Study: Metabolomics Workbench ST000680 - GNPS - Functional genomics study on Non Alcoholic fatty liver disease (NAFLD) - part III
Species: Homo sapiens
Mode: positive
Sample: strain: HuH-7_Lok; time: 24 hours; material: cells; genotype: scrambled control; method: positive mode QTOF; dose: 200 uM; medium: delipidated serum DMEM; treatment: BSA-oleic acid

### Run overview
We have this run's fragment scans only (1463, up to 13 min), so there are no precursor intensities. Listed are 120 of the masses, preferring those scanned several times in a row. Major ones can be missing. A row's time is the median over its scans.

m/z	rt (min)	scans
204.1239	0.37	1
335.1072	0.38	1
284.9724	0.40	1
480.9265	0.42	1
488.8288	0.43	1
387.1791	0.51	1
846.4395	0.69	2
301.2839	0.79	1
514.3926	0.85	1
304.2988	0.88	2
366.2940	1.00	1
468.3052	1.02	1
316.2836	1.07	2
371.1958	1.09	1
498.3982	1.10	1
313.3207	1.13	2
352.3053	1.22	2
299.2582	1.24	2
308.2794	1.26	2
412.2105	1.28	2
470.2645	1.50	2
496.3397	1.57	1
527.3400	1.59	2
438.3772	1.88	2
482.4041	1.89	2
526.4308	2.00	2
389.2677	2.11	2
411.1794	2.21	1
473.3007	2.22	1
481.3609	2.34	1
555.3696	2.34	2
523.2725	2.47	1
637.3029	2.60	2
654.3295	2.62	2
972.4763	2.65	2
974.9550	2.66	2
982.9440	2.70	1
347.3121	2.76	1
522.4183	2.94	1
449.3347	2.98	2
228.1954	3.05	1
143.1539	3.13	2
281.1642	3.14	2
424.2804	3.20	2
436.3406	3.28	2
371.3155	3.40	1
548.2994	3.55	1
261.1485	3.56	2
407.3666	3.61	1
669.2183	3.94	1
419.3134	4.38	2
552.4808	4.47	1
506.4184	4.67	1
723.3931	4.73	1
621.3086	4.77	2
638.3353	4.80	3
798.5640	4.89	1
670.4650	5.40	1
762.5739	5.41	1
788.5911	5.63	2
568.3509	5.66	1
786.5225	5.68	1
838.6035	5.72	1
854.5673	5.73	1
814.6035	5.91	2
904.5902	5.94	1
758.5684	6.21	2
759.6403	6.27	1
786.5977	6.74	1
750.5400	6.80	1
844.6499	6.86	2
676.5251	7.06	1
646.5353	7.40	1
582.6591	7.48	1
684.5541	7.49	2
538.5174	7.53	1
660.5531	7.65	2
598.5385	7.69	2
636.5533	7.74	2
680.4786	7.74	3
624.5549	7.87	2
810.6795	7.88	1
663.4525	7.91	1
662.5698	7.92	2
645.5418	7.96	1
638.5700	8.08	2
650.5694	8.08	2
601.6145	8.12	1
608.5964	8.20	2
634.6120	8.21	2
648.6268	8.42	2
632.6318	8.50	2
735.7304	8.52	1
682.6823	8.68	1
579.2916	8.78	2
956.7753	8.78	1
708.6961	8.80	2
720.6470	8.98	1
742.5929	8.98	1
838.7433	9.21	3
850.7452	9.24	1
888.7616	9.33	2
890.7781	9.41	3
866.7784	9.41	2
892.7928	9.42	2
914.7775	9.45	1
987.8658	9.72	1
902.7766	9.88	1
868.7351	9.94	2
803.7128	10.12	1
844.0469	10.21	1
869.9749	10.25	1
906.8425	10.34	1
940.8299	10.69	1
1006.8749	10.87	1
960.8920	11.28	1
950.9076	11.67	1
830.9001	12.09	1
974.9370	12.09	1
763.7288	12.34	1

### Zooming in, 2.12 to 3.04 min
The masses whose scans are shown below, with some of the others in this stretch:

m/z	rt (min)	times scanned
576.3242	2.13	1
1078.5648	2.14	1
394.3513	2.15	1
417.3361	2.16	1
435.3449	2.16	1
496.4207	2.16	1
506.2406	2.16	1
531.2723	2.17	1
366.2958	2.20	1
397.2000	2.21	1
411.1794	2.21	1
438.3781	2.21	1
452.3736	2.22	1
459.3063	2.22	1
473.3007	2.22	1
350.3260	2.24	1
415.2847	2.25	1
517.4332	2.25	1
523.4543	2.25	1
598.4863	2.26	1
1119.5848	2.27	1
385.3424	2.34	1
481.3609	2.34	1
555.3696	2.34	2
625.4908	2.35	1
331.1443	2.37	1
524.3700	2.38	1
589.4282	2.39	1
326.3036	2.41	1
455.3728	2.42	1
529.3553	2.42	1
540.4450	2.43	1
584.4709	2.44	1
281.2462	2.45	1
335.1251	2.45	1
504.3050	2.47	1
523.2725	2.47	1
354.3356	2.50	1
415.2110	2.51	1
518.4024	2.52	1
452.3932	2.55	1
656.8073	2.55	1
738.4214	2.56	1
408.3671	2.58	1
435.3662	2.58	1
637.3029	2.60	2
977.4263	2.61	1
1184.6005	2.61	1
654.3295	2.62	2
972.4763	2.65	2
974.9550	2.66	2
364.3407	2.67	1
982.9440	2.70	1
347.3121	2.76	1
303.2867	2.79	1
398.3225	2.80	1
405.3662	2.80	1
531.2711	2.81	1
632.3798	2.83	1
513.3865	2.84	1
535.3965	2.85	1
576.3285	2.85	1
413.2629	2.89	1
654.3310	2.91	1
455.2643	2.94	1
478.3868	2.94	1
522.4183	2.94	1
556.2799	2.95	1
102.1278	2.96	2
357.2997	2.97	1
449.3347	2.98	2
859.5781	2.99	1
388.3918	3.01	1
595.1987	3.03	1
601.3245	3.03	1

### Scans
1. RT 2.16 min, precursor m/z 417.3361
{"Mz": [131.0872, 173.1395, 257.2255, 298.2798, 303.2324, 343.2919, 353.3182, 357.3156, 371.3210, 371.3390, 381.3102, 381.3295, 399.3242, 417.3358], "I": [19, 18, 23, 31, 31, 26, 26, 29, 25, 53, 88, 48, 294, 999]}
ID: C27H45O3+; most likely C27H44O3 as [M+H]+. No structure assigned.
Peak assignments:
  m/z 257.2255 C19H29+ (loss of C8H16O3)
  m/z 303.2324 C20H31O2+ (loss of C7H14O)
  m/z 353.3182 C26H41+ (loss of CH2O2 + H2O)
  m/z 357.3156 C25H41O+ (loss of C2H4O2)
  m/z 399.3242 C27H43O2+ (loss of H2O)
  m/z 417.3358 C27H45O3+ (precursor)
Possible structures for C27H44O3 [M+H]+ (probability):
  7-keto-25-hydroxycholesterol, CC(CCCC(C)(C)O)C1CCC2C3C(=O)C=C4CC(O)CCC4(C)C3CCC12C (15%)
  CC(CCCC(C)(C)O)C1CC(=O)C2=C3CCC4CC(O)CCC4(C)C3CCC21C (10%)
  2,22,25-trideoxyecdysone, CC(C)CCCC(C)C1CCC2(O)C3=CC(=O)C4CC(O)CCC4(C)C3CCC12C (5%)
  CC(C)CCCC(C)C1CCC2C3C4OCC5(CCCCC5(O)C4=O)C3CCC12C (3%)
  not listed (67%)

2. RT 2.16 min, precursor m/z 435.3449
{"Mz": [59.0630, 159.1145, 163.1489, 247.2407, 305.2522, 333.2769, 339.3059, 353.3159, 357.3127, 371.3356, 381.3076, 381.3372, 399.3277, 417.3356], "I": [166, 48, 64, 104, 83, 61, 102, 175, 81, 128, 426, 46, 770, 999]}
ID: Tentative composition C27H47O4+. This ion alone may not settle the call.
Peak assignments:
  m/z 163.1489 C12H19+
  m/z 247.2407 C18H31+ (loss of C9H16O4)
  m/z 333.2769 C22H37O2+ (loss of C5H10O2)
  m/z 339.3059 C25H39+
  m/z 381.3372 C24H45O3+ (loss of C3H2O)
  m/z 399.3277 C27H43O2+ (loss of 2 H2O)
  m/z 417.3356 C27H45O3+ (loss of H2O)

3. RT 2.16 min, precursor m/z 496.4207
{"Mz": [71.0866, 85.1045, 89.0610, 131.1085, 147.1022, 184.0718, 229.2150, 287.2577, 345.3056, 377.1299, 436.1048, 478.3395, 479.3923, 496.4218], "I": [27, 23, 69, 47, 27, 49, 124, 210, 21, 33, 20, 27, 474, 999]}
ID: C26H58NO7+; most likely C26H54O7 as [M+NH4]+. No structure assigned. Class: Organooxygen compounds. A better scan would help confirm this.
Peak assignments:
  m/z 147.1022 C7H15O3+
  m/z 229.2150 C14H29O2+
  m/z 479.3923 C26H55O7+ (loss of NH3)
  m/z 496.4218 C26H58NO7+ (precursor)

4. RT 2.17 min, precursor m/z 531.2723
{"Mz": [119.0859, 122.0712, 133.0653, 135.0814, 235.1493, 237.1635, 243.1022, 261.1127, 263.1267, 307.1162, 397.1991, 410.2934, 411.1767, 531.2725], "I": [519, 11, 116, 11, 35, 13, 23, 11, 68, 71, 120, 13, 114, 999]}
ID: Tentative composition C33H39O6+. This ion alone may not settle the call.
Peak assignments:
  m/z 119.0859 C9H11+
  m/z 133.0653 C9H9O+
  m/z 235.1493 C18H19+
  m/z 243.1022 C15H15O3+
  m/z 263.1267 C15H19O4+
  m/z 307.1162 C16H19O6+
  m/z 397.1991 C24H29O5+ (loss of C9H10O)
  m/z 531.2725 C33H39O6+ (precursor)

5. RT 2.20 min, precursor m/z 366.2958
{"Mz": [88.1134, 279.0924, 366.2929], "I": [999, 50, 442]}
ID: The ion is C20H41NNaO3+. This ion alone may not settle the call.

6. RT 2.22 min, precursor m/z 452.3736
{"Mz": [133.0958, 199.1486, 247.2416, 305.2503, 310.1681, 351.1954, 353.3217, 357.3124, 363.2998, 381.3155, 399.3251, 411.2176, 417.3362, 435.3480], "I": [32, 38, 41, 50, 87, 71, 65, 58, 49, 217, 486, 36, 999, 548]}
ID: C27H50NO4+; most likely C27H46O4 as [M+NH4]+. No structure assigned.
Peak assignments:
  m/z 247.2416 C18H31+
  m/z 353.3217 C26H41+
  m/z 381.3155 C27H41O+
  m/z 399.3251 C27H43O2+ (loss of 2 H2O + NH3)
  m/z 417.3362 C27H45O3+ (loss of H2O + NH3)
  m/z 435.3480 C27H47O4+ (loss of NH3)
Possible structures for C27H46O4 [M+NH4]+ (probability):
  CC(C)CCCC(C)C1CCC2C(CC(=O)O)C(C3(C)CCC(O)CC3=O)CCC12C (20%)
  CC(C)CCCC(C)C1CCC2C3OC(=O)CC4C(O)C(O)CCC4(C)C3CCC12C (15%)
  CC(C)CCCC(C)C1CCC2C3CC(=O)OC(C)(CCCCC(=O)O)C3CCC12C (8%)
  CC(C)CCCC(C)C1CCC2C3CC(=O)C4(O)CC(O)C(O)CC4(C)C3CCC12C (4%)
  not listed (53%)

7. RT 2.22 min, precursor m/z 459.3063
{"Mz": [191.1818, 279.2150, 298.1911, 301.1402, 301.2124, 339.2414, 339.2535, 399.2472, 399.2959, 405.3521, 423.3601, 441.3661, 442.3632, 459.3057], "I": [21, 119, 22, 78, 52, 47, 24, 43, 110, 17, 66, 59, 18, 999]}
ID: Tentative composition C23H48KO6+. This ion alone may not settle the call.

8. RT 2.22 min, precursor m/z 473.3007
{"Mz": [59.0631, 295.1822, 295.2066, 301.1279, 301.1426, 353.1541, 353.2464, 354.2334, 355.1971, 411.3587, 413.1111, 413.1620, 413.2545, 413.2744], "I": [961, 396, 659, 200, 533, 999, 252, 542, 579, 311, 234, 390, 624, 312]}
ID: Tentative composition C27H46KO4+. This ion alone may not settle the call.

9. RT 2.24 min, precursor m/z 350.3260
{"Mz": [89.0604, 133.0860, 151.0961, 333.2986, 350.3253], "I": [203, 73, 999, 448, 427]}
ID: [M+NH4]+ of C19H40O4; a weak lead is 2-[2-(2-tridecoxyethoxy)ethoxy]ethanol, CCCCCCCCCCCCCOCCOCCOCCO or something close to it. Class: Organooxygen compounds.
Peak assignments:
  m/z 151.0961 C6H15O4+ (loss of C13H29N)
  m/z 333.2986 C19H41O4+ (loss of NH3)
  m/z 350.3253 C19H44NO4+ (precursor)

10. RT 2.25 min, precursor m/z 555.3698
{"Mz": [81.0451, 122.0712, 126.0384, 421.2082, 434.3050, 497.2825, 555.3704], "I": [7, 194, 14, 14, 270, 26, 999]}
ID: Tentative composition C32H51N4O2S+. Class: Diazines.
Peak assignments:
  m/z 122.0712 C6H8N3+
  m/z 434.3050 C29H40NO2+ (loss of C3H11N3S)
  m/z 555.3704 C32H51N4O2S+ (precursor)
Possible structures for C32H51N4O2S [M]+ (probability):
  CCCCCC=CCC=CCCCCCCCCCC(=O)OCCc1sc[n+](Cc2cnc(C)nc2N)c1C (in silico) (11%)
  CCCCCC=CCC=CCCCCCCCCCC(=O)Nc1nc(C)ncc1C[n+]1csc(CCO)c1C (in silico) (4%)
  not listed (85%)

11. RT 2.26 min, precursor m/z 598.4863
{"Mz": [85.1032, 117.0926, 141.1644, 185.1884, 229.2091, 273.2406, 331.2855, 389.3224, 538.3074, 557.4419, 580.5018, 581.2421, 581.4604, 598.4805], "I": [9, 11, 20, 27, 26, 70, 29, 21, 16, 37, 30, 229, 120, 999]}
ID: Mass differences fit NH3 to 581.4604. Fragments with one fitting formula: 141.1644 C10H21+.

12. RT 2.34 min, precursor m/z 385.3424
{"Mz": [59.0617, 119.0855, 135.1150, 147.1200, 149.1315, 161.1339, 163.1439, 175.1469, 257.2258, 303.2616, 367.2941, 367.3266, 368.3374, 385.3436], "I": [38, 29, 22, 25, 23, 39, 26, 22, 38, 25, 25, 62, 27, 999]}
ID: Fragments with one fitting formula: 163.1439 C7H19N2O2+, 149.1315 C11H17+, 119.0855 C9H11+.

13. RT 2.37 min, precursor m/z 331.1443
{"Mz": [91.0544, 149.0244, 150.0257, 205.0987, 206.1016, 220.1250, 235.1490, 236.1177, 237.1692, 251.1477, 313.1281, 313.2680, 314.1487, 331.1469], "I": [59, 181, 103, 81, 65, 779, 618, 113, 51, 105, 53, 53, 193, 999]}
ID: Fragments with one fitting formula: 91.0544 C7H7+.

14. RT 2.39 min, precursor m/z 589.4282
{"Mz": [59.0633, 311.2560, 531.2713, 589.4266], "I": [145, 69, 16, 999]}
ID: The ion is C30H62NaO9+. This ion alone may not settle the call.

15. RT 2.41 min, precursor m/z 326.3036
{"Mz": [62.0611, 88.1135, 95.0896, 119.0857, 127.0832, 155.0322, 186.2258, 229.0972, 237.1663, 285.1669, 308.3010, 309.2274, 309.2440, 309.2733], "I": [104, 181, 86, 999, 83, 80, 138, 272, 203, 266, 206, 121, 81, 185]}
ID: Fragments with one fitting formula: 119.0857 C9H11+. Formula candidates: C20H40NO2+ 0.15.

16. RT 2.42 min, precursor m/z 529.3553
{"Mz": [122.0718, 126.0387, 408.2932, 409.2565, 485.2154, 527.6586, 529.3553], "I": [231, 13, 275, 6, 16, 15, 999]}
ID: C30H49N4O2S+; most likely C30H49N4O2S as [M]+. No structure assigned. Class: Diazines.
Peak assignments:
  m/z 122.0718 C6H8N3+
  m/z 408.2932 C24H42NO2S+ (loss of C6H7N3)
  m/z 529.3553 C30H49N4O2S+ (precursor)
Possible structures for C30H49N4O2S [M]+ (probability):
  CCCCCCCCC=CCCCCCCCC(=O)OCCc1sc[n+](Cc2cnc(C)nc2N)c1C (in silico) (14%)
  not listed (86%)

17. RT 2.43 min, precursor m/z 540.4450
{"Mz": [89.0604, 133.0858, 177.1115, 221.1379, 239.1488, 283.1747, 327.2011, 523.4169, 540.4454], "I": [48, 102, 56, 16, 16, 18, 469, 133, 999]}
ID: C28H62NO8+; most likely C28H58O8 as [M+NH4]+. No structure assigned.
Peak assignments:
  m/z 327.2011 C14H31O8+
  m/z 540.4454 C28H62NO8+ (precursor)
Possible structures for C28H58O8 [M+NH4]+ (probability):
  CCCCCCCCCCCCCCOCCOCCOCCOCCOCCOCCOCCO (26%)
  CCCCCCCCCCCCC(C)OCCOCCOCCOCCOCCOCCOCCO (in silico) (6%)
  not listed (68%)

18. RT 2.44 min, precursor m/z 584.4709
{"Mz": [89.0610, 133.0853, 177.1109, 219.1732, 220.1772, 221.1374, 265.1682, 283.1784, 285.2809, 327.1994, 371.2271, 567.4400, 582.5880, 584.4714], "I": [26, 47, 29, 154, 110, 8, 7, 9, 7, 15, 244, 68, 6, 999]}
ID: Likely CCCCCCCCCCCCCCOCCOCCOCCOCCOCCOCCOCCOCCO or a close isomer (C30H62O9, [M+NH4]+). Class: Organooxygen compounds.
Peak assignments:
  m/z 133.0853 C6H13O3+
  m/z 219.1732 C15H23O+
  m/z 327.1994 C14H31O8+
  m/z 371.2271 C16H35O9+
  m/z 584.4714 C30H66NO9+ (precursor)

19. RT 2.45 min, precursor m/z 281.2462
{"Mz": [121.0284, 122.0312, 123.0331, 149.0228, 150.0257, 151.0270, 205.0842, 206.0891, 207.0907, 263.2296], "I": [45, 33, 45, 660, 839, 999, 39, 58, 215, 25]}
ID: Tentative composition C18H33O2+. This spectrum alone may not be enough to confirm it. Much of the strong signal is not assigned to this ion.

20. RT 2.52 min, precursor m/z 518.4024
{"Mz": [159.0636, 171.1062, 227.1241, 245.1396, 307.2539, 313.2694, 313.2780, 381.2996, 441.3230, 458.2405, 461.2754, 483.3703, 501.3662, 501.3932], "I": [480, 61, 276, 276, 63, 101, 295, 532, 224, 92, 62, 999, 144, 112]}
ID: The ion is C26H57NNaO7+. This ion alone may not settle the call.

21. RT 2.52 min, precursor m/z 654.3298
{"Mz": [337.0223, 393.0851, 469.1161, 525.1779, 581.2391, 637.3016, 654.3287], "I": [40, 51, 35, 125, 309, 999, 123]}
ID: Tentatively CC(C)(C)c1ccc(OP2(=O)OCC3(CO2)COP(=O)(Oc2ccc(C(C)(C)C)cc2C(C)(C)C)OC3)c(C(C)(C)C)c1 (C33H50O8P2, [M+NH4]+).
Peak assignments:
  m/z 393.0851 C15H23O8P2+
  m/z 525.1779 C25H35O8P2+ (loss of C8H19N)
  m/z 637.3016 C33H51O8P2+ (loss of NH3)
  m/z 654.3287 C33H54NO8P2+ (precursor)
Possible structures for C33H50O8P2 [M+NH4]+ (probability):
  CC(C)(C)c1ccc(OP2(=O)OCC3(CO2)COP(=O)(Oc2ccc(C(C)(C)C)cc2C(C)(C)C)OC3)c(C(C)(C)C)c1 (63%)
  not listed (37%)

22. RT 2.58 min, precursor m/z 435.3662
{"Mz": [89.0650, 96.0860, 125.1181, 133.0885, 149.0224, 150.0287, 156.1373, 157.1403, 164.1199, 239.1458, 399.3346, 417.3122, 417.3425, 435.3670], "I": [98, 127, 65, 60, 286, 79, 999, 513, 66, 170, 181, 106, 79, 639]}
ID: Tentative composition C24H51O6+. This ion alone may not settle the call.

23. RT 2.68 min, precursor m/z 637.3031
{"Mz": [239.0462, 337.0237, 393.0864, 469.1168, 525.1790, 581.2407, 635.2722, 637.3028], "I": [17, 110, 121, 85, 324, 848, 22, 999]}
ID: Elutes with scan 21, and together they fit one molecule, C33H50O8P2, as [M+NH4]+ there and [M+H]+ here. That would make the ion C33H51O8P2+.
Peak assignments:
  m/z 337.0237 C11H15O8P2+
  m/z 393.0864 C15H23O8P2+
  m/z 469.1168 C21H27O8P2+ (loss of C12H24)
  m/z 525.1790 C25H35O8P2+ (loss of C8H16)
  m/z 581.2407 C29H43O8P2+ (loss of C4H8)
  m/z 637.3028 C33H51O8P2+ (precursor)

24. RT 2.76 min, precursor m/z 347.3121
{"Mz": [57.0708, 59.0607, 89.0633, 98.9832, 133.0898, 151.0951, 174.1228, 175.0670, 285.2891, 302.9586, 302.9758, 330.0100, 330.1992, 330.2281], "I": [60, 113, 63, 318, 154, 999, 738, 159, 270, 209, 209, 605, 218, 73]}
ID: Fragments with one fitting formula: 174.1228 C7H16N3O2+, 59.0607 C2H7N2+, 57.0708 C4H9+.

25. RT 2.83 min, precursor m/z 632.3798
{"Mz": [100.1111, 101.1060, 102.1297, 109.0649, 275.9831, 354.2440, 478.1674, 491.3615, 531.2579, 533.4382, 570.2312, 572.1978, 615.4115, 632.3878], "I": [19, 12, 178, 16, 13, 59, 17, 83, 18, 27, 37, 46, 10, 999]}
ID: Mass differences fit C2H8NO4P to 491.3615. Fragments with one fitting formula: 109.0649 C7H9O+.

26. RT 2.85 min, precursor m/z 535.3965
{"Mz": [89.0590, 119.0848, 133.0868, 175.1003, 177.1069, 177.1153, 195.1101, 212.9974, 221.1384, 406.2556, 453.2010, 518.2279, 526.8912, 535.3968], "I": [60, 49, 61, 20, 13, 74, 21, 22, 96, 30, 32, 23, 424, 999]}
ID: Fragments with one fitting formula: 119.0848 C9H11+, 89.0590 C4H9O2+.

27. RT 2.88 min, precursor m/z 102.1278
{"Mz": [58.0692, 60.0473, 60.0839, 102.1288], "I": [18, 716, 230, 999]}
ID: Tentative composition C6H16N+.

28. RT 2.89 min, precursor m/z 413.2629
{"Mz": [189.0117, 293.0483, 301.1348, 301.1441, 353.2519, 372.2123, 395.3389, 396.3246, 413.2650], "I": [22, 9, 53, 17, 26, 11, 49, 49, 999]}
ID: Tentative composition C24H38NaO4+. Possibly formed in the source.

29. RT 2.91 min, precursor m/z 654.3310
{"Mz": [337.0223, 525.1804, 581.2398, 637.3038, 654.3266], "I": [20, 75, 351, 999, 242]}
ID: Tentatively CC(C)(C)c1ccc(OP2(=O)OCC3(CO2)COP(=O)(Oc2ccc(C(C)(C)C)cc2C(C)(C)C)OC3)c(C(C)(C)C)c1 (C33H50O8P2, [M+NH4]+).
Peak assignments:
  m/z 525.1804 C25H35O8P2+ (loss of C8H19N)
  m/z 581.2398 C29H43O8P2+ (loss of C4H11N)
  m/z 637.3038 C33H51O8P2+ (loss of NH3)
  m/z 654.3266 C33H54NO8P2+ (precursor)
Possible structures for C33H50O8P2 [M+NH4]+ (probability):
  CC(C)(C)c1ccc(OP2(=O)OCC3(CO2)COP(=O)(Oc2ccc(C(C)(C)C)cc2C(C)(C)C)OC3)c(C(C)(C)C)c1 (63%)
  not listed (37%)

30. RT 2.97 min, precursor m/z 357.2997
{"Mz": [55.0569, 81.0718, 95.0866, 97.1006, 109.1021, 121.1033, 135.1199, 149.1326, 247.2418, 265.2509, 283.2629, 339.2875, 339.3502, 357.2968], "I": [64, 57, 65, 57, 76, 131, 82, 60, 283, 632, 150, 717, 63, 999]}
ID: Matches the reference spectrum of MG 18:1: C21H40O4, ion [M+H]+. Double-bond position and branching are not determined. Belongs to monoacylglycerol.
Peak assignments:
  m/z 97.1006 C7H13+
  m/z 109.1021 C8H13+
  m/z 149.1326 C11H17+
  m/z 247.2418 C18H31+
  m/z 283.2629 C18H35O2+ (loss of C3H6O2)
  m/z 339.2875 C21H39O3+ (loss of H2O)
  m/z 357.2968 C21H41O4+ (precursor)

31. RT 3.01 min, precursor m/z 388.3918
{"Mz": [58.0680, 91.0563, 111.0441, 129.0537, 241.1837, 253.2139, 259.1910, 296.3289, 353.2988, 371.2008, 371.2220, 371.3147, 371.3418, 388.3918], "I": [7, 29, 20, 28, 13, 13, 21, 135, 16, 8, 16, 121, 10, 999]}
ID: The ion is C27H50N+.

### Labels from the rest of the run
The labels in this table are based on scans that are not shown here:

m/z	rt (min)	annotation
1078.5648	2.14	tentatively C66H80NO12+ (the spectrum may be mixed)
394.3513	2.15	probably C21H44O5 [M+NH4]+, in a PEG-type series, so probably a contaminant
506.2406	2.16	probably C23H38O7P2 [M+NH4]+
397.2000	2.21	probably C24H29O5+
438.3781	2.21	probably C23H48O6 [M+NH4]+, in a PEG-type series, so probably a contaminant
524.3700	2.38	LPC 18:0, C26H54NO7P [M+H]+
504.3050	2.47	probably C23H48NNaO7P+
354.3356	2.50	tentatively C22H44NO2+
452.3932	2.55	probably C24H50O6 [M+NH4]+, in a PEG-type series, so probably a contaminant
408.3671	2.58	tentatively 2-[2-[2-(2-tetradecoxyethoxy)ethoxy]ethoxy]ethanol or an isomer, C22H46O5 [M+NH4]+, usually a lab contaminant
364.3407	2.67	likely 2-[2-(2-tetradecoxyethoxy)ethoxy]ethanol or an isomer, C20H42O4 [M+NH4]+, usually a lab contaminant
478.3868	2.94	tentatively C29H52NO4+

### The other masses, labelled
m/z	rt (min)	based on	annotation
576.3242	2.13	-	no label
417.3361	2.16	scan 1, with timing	probably [M+H-H2O]+ of the molecule that gives 452.3736 (C27H46O4)
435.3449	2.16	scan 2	tentatively C27H47O4+
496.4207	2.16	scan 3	probably C26H54O7 [M+NH4]+, in a PEG-type series, so probably a contaminant
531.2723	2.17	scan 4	tentatively C33H39O6+
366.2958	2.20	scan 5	probably C20H41NNaO3+
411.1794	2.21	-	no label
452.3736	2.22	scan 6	probably C27H46O4 [M+NH4]+
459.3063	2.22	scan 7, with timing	probably [M+K]+ of the molecule that gives 438.3781 (C23H48O6), in a PEG-type series, so probably a contaminant
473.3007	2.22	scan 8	tentatively C27H46KO4+
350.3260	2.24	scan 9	tentatively 2-[2-(2-tridecoxyethoxy)ethoxy]ethanol or an isomer, C19H40O4 [M+NH4]+, usually a lab contaminant
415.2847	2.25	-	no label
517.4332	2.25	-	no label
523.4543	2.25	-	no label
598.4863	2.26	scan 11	no label
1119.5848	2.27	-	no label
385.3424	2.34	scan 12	no label
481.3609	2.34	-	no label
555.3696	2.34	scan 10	tentatively C32H51N4O2S+
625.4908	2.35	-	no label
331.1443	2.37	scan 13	no label
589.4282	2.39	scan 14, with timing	probably [M+Na]+ of the molecule that gives 584.4709 (likely CCCCCCCCCCCCCCOCCOCCOCCOCCOCCOCCOCCOCCO or an isomer), usually a lab contaminant
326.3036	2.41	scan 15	no label
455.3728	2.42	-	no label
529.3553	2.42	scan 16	probably C30H49N4O2S [M]+
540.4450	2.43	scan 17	probably C28H58O8 [M+NH4]+, in a PEG-type series, so probably a contaminant
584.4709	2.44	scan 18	likely CCCCCCCCCCCCCCOCCOCCOCCOCCOCCOCCOCCOCCO or an isomer, C30H62O9 [M+NH4]+, usually a lab contaminant
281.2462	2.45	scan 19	tentatively C18H33O2+ (the spectrum may be mixed)
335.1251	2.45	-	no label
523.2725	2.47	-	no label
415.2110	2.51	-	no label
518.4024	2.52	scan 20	probably C26H57NNaO7+
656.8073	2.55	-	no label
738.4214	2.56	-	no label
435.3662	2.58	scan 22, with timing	probably [M+H]+ of the molecule that gives 452.3932 (C24H50O6), in a PEG-type series, so probably a contaminant
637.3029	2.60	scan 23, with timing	probably [M+H]+ of the molecule that gives 654.3295 (C33H50O8P2), usually a lab contaminant
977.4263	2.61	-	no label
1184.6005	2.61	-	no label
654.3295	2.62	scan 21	tentatively CC(C)(C)c1ccc(OP2(=O)OCC3(CO2)COP(=O)(Oc2ccc(C(C)(C)C)cc2C(C)(C)C)OC3)c(C(C)(C)C)c1, C33H50O8P2 [M+NH4]+, usually a lab contaminant
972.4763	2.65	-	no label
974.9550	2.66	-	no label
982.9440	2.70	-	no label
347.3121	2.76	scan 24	no label
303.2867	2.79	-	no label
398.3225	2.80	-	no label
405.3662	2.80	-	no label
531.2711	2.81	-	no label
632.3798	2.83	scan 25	no label
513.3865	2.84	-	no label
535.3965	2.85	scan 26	no label
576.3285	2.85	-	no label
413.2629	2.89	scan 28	tentatively C24H38NaO4+
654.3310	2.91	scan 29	tentatively CC(C)(C)c1ccc(OP2(=O)OCC3(CO2)COP(=O)(Oc2ccc(C(C)(C)C)cc2C(C)(C)C)OC3)c(C(C)(C)C)c1, C33H50O8P2 [M+NH4]+, usually a lab contaminant
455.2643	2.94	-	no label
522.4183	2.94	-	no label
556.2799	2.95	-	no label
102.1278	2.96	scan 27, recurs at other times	tentatively C6H16N+ (perhaps background, or a peak's tail)
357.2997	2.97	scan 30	putatively MG 18:1, C21H40O4 [M+H]+
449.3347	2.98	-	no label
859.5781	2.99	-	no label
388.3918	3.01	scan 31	probably C27H50N+
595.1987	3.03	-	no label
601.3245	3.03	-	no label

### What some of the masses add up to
- At 2.21 min, 2 masses probably come from one molecule, C23H48O6, in a PEG-type series, so probably a contaminant: 438.3781 [M+NH4]+ and 459.3063 [M+K]+.
- At 2.22 min, 2 masses probably come from one molecule, C27H46O4: 452.3736 [M+NH4]+ and 417.3361 [M+H-H2O]+.
- At 2.44 min, 2 masses probably come from one molecule, likely CCCCCCCCCCCCCCOCCOCCOCCOCCOCCOCCOCCOCCO or an isomer (C30H62O9), usually a lab contaminant: 584.4709 [M+NH4]+ and 589.4282 [M+Na]+.
- At 2.55 min, 2 masses probably come from one molecule, C24H50O6, in a PEG-type series, so probably a contaminant: 452.3932 [M+NH4]+ and 435.3662 [M+H]+.
- At 2.62 min, 2 masses probably come from one molecule, tentatively CC(C)(C)c1ccc(OP2(=O)OCC3(CO2)COP(=O)(Oc2ccc(C(C)(C)C)cc2C(C)(C)C)OC3)c(C(C)(C)C)c1 (C33H50O8P2), usually a lab contaminant: 654.3295 [M+NH4]+ and 637.3029 [M+H]+.